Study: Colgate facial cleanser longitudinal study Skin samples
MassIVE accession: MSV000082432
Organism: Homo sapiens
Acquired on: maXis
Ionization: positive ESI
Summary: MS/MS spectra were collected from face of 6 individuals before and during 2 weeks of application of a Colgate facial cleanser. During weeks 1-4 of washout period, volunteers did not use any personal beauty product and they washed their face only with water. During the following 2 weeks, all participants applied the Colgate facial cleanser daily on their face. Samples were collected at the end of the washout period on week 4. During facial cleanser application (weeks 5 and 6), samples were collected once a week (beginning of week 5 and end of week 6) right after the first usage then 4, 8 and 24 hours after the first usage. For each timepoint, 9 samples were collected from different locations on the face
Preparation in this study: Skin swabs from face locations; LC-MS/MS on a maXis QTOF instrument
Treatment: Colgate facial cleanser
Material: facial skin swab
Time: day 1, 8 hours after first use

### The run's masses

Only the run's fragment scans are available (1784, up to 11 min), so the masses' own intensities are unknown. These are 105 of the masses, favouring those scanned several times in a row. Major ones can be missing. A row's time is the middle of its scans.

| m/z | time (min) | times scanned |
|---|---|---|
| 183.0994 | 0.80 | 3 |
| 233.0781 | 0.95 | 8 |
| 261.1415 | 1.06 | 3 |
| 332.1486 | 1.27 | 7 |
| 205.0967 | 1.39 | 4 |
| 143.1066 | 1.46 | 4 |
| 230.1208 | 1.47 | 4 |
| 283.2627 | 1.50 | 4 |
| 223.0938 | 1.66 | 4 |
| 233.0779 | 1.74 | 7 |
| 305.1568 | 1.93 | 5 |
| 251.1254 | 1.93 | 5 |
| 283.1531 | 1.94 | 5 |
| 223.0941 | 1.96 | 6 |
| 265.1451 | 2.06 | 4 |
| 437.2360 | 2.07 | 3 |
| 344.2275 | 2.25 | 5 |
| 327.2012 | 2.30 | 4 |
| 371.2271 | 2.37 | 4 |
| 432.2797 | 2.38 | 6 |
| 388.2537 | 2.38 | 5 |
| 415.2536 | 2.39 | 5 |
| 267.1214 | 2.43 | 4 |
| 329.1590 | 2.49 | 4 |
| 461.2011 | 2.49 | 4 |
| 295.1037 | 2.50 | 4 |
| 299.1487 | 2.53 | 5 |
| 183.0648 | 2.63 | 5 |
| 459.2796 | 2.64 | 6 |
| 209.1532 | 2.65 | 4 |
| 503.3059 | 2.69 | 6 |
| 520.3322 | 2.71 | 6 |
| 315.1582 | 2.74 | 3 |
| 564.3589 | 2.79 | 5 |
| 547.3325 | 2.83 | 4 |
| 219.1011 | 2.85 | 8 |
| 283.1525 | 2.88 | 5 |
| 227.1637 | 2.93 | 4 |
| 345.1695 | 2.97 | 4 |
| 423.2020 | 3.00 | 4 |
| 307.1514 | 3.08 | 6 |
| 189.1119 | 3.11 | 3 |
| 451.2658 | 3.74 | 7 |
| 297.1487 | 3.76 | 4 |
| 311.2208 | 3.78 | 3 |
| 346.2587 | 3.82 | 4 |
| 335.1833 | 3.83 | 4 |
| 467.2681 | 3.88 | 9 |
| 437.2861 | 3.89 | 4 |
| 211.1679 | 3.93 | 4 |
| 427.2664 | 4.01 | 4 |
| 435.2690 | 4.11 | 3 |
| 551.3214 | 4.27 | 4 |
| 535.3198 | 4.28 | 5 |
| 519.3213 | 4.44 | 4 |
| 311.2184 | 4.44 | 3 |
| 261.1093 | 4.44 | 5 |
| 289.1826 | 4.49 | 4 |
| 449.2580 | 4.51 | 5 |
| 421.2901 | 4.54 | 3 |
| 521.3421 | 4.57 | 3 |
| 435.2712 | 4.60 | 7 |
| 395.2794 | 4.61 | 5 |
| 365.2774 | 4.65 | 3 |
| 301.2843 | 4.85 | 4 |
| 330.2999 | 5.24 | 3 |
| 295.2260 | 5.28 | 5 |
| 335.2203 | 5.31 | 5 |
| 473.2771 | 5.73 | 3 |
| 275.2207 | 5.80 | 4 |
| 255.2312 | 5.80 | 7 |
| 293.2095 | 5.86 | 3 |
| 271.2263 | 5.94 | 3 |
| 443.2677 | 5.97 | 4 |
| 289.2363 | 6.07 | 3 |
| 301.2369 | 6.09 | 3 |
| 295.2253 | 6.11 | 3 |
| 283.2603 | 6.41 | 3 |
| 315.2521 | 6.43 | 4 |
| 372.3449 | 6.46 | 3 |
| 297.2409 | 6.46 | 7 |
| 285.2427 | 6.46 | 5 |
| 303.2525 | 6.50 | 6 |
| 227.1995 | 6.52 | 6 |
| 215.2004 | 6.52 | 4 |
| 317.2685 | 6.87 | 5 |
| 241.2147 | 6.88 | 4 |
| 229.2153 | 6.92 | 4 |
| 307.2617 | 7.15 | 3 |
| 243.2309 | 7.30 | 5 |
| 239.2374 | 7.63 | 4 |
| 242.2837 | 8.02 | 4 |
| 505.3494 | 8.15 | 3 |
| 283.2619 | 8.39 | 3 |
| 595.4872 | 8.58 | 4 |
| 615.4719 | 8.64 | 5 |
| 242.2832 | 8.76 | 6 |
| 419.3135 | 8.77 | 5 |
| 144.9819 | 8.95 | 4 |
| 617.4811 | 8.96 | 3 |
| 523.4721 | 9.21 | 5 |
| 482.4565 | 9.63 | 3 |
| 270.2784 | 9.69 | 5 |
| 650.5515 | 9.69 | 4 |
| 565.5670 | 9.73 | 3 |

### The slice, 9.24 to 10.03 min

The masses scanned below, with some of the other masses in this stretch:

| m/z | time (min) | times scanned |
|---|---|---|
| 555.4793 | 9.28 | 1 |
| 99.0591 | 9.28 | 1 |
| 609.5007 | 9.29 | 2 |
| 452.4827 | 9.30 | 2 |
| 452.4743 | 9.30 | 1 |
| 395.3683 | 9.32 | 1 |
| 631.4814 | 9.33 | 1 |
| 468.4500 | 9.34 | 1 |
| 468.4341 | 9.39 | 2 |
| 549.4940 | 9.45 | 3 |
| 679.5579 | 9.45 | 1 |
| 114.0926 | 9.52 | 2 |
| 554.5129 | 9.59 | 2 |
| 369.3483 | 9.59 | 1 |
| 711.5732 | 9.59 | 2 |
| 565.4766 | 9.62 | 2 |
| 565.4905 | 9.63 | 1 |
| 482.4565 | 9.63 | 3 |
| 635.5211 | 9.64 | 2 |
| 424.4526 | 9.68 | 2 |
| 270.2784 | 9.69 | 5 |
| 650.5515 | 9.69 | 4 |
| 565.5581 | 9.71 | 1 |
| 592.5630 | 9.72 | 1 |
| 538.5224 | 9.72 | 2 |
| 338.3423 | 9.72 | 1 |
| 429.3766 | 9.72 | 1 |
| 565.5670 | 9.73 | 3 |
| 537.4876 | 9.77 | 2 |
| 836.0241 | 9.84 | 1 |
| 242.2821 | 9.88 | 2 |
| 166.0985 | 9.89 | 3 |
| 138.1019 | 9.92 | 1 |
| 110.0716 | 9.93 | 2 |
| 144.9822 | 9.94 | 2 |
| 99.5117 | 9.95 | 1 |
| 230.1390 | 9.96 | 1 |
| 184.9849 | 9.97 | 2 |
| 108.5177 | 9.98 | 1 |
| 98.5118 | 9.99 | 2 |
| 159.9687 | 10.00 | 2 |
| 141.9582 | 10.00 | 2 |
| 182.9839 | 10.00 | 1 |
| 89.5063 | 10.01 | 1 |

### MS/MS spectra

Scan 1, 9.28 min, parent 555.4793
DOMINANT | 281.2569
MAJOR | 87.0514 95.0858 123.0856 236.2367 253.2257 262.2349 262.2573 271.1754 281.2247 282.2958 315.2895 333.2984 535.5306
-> Fragments with one fitting formula: 95.0858 C7H11+.

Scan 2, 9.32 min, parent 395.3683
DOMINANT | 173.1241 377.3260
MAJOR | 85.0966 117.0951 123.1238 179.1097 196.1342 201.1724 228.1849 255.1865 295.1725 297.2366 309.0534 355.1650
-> Best ion formula, uncertain: C29H47+. A better scan would help confirm this. Some main peaks are unassigned, so the spectrum may be mixed.

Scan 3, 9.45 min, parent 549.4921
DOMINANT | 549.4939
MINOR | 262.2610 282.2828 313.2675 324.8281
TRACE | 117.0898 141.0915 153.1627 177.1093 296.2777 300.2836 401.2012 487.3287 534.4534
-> Fragments with one fitting formula: 153.1627 C11H21+, 141.0915 C8H13O2+.

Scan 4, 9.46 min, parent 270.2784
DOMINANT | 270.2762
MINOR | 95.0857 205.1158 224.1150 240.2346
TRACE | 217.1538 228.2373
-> Composition C17H36NO+; not identified further. A better scan would help confirm this.

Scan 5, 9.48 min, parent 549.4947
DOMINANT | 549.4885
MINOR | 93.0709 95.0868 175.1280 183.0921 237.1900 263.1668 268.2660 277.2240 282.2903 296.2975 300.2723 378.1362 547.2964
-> Fragments with one fitting formula: 93.0709 C7H9+.

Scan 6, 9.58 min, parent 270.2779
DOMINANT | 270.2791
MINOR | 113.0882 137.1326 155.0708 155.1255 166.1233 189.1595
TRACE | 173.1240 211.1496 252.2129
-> Composition C17H36NO+; not identified further. A better scan would help confirm this.

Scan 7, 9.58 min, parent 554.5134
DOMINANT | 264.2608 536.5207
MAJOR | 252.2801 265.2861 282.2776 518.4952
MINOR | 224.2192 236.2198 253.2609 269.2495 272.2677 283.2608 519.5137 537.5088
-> Best ion formula, uncertain: C34H68NO4+. Some main peaks are unassigned, so the spectrum may be mixed.

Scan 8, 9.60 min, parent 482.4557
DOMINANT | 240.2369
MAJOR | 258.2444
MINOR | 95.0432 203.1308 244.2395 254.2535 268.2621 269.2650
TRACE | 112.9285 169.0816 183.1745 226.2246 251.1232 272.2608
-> Composition C30H60NO3+; not identified further. A better scan would help confirm this. Some main peaks are unassigned, so the spectrum may be mixed.

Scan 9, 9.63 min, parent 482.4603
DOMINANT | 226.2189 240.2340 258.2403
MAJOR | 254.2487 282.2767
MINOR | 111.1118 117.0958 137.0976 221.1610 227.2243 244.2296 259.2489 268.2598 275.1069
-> Composition C30H60NO3+; not identified further. A better scan would help confirm this.

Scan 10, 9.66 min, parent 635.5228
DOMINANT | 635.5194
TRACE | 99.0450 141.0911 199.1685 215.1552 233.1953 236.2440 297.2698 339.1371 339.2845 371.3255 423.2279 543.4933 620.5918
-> Best ion formula, uncertain: C37H72NaO6+. This ion alone may not settle the call.

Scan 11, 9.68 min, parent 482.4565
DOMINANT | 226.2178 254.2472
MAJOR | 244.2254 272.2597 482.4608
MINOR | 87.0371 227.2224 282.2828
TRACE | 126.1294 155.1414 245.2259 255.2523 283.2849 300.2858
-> C30H60NO3+; most likely C30H59NO3 as [M+H]+. No structure assigned.
Structure candidates for C30H59NO3 [M+H]+, most likely first: CCCCCCCCCCCCCCCC(=O)OCCNC(=O)CCCCCCCCCCC (in silico): 0.16; not listed: 0.84
Annotated peaks: 226.2178 = C14H28NO+; 244.2254 = C14H30NO2+; 254.2472 = C16H32NO+; 272.2597 = C16H34NO2+; 482.4608 = precursor

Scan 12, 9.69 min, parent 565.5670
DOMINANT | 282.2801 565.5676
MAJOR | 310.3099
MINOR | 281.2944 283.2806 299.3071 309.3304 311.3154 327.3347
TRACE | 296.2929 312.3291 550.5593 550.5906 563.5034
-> Best ion formula, uncertain: C36H73N2O2+.
Structure candidates for C36H72N2O2 [M+H]+, most likely first: N-[2-(hexadecanoylamino)ethyl]octadecanamide, CCCCCCCCCCCCCCCCCC(=O)NCCNC(=O)CCCCCCCCCCCCCCC: 0.29; N-[4-(hexadecanoylamino)butyl]hexadecanamide, CCCCCCCCCCCCCCCC(=O)NCCCCNC(=O)CCCCCCCCCCCCCCC: 0.10; not listed: 0.61
Annotated peaks: 281.2944 = C18H37N2+; 282.2801 = C18H36NO+; 296.2929 = C19H38NO+; 299.3071 = C18H39N2O+; 310.3099 = C20H40NO+; 327.3347 = C20H43N2O+; 565.5676 = precursor

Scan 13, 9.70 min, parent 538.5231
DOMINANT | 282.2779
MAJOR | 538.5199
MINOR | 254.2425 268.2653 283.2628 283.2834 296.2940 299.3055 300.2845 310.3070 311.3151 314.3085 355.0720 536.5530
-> Best ion formula, uncertain: C34H68NO3+. A better scan would help confirm this.

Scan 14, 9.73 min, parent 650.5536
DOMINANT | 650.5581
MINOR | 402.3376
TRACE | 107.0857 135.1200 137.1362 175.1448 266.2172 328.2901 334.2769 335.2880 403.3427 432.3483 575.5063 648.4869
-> Fragments with one fitting formula: 107.0857 C8H11+.

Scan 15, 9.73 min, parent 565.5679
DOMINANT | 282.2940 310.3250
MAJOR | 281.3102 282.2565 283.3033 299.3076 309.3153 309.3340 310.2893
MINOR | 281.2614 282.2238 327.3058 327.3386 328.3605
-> Best ion formula, uncertain: C36H73N2O2+. A better scan would help confirm this.

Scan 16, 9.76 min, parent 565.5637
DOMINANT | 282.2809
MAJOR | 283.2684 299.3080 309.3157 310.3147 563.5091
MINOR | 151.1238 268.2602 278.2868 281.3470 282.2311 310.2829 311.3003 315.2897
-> Composition C36H73N2O2+; not identified further. A better scan would help confirm this.

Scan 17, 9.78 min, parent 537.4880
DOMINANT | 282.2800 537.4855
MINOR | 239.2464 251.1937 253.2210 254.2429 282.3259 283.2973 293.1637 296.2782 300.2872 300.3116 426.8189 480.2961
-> Best ion formula, uncertain: C34H65O4+. This ion alone may not settle the call. Some main peaks are unassigned, so the spectrum may be mixed.

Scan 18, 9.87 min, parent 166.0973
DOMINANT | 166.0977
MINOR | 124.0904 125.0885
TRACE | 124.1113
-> Best ion formula, uncertain: C8H12N3O+. A better scan would help confirm this.

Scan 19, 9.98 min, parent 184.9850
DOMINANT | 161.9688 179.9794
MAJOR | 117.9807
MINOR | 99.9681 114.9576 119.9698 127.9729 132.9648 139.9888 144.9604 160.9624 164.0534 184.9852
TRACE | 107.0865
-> Reads as inorganic or metal-containing ion. A better scan would help confirm this.

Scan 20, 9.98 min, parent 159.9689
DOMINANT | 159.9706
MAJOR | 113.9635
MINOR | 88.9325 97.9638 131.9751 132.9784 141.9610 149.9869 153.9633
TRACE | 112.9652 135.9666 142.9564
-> Reads as inorganic or metal-containing ion.

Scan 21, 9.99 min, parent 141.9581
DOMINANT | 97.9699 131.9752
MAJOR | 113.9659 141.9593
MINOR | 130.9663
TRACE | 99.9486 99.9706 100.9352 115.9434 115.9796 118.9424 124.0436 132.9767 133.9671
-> Reads as inorganic or metal-containing ion.

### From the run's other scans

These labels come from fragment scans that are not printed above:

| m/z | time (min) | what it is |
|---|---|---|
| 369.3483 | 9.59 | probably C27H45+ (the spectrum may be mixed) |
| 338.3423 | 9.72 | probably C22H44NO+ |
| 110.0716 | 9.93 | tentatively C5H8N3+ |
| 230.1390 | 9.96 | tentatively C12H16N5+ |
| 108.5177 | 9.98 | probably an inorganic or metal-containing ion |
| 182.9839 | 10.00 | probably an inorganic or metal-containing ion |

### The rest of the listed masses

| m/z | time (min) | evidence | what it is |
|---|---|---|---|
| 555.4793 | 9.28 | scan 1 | unknown |
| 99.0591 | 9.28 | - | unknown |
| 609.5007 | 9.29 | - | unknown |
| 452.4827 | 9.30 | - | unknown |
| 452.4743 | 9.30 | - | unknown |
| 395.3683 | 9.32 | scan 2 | tentatively C29H47+ (the spectrum may be mixed) |
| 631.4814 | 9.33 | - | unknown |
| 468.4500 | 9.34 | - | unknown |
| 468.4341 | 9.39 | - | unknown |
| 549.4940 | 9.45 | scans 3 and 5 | unknown |
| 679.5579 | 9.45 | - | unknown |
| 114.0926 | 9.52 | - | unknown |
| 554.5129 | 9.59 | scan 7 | tentatively C34H68NO4+ (the spectrum may be mixed) |
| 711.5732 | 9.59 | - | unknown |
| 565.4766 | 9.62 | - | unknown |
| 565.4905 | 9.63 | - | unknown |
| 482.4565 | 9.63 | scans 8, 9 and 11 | probably C30H59NO3 [M+H]+ |
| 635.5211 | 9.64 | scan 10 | tentatively C37H72NaO6+ |
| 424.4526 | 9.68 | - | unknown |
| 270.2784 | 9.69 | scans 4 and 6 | probably C17H36NO+ |
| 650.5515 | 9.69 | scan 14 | unknown |
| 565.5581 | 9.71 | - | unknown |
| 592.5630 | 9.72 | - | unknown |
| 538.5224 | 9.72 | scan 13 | tentatively C34H68NO3+ |
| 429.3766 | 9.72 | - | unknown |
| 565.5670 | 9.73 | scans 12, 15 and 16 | tentatively C36H73N2O2+ |
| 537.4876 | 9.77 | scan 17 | tentatively C34H65O4+ (the spectrum may be mixed) |
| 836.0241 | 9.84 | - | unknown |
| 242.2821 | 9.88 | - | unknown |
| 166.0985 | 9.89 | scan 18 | tentatively C8H12N3O+ |
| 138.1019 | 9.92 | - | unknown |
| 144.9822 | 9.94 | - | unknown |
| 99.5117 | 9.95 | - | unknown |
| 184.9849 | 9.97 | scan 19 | probably an inorganic or metal-containing ion |
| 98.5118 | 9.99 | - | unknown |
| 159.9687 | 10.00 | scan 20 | probably an inorganic or metal-containing ion |
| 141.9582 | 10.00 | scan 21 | probably an inorganic or metal-containing ion |
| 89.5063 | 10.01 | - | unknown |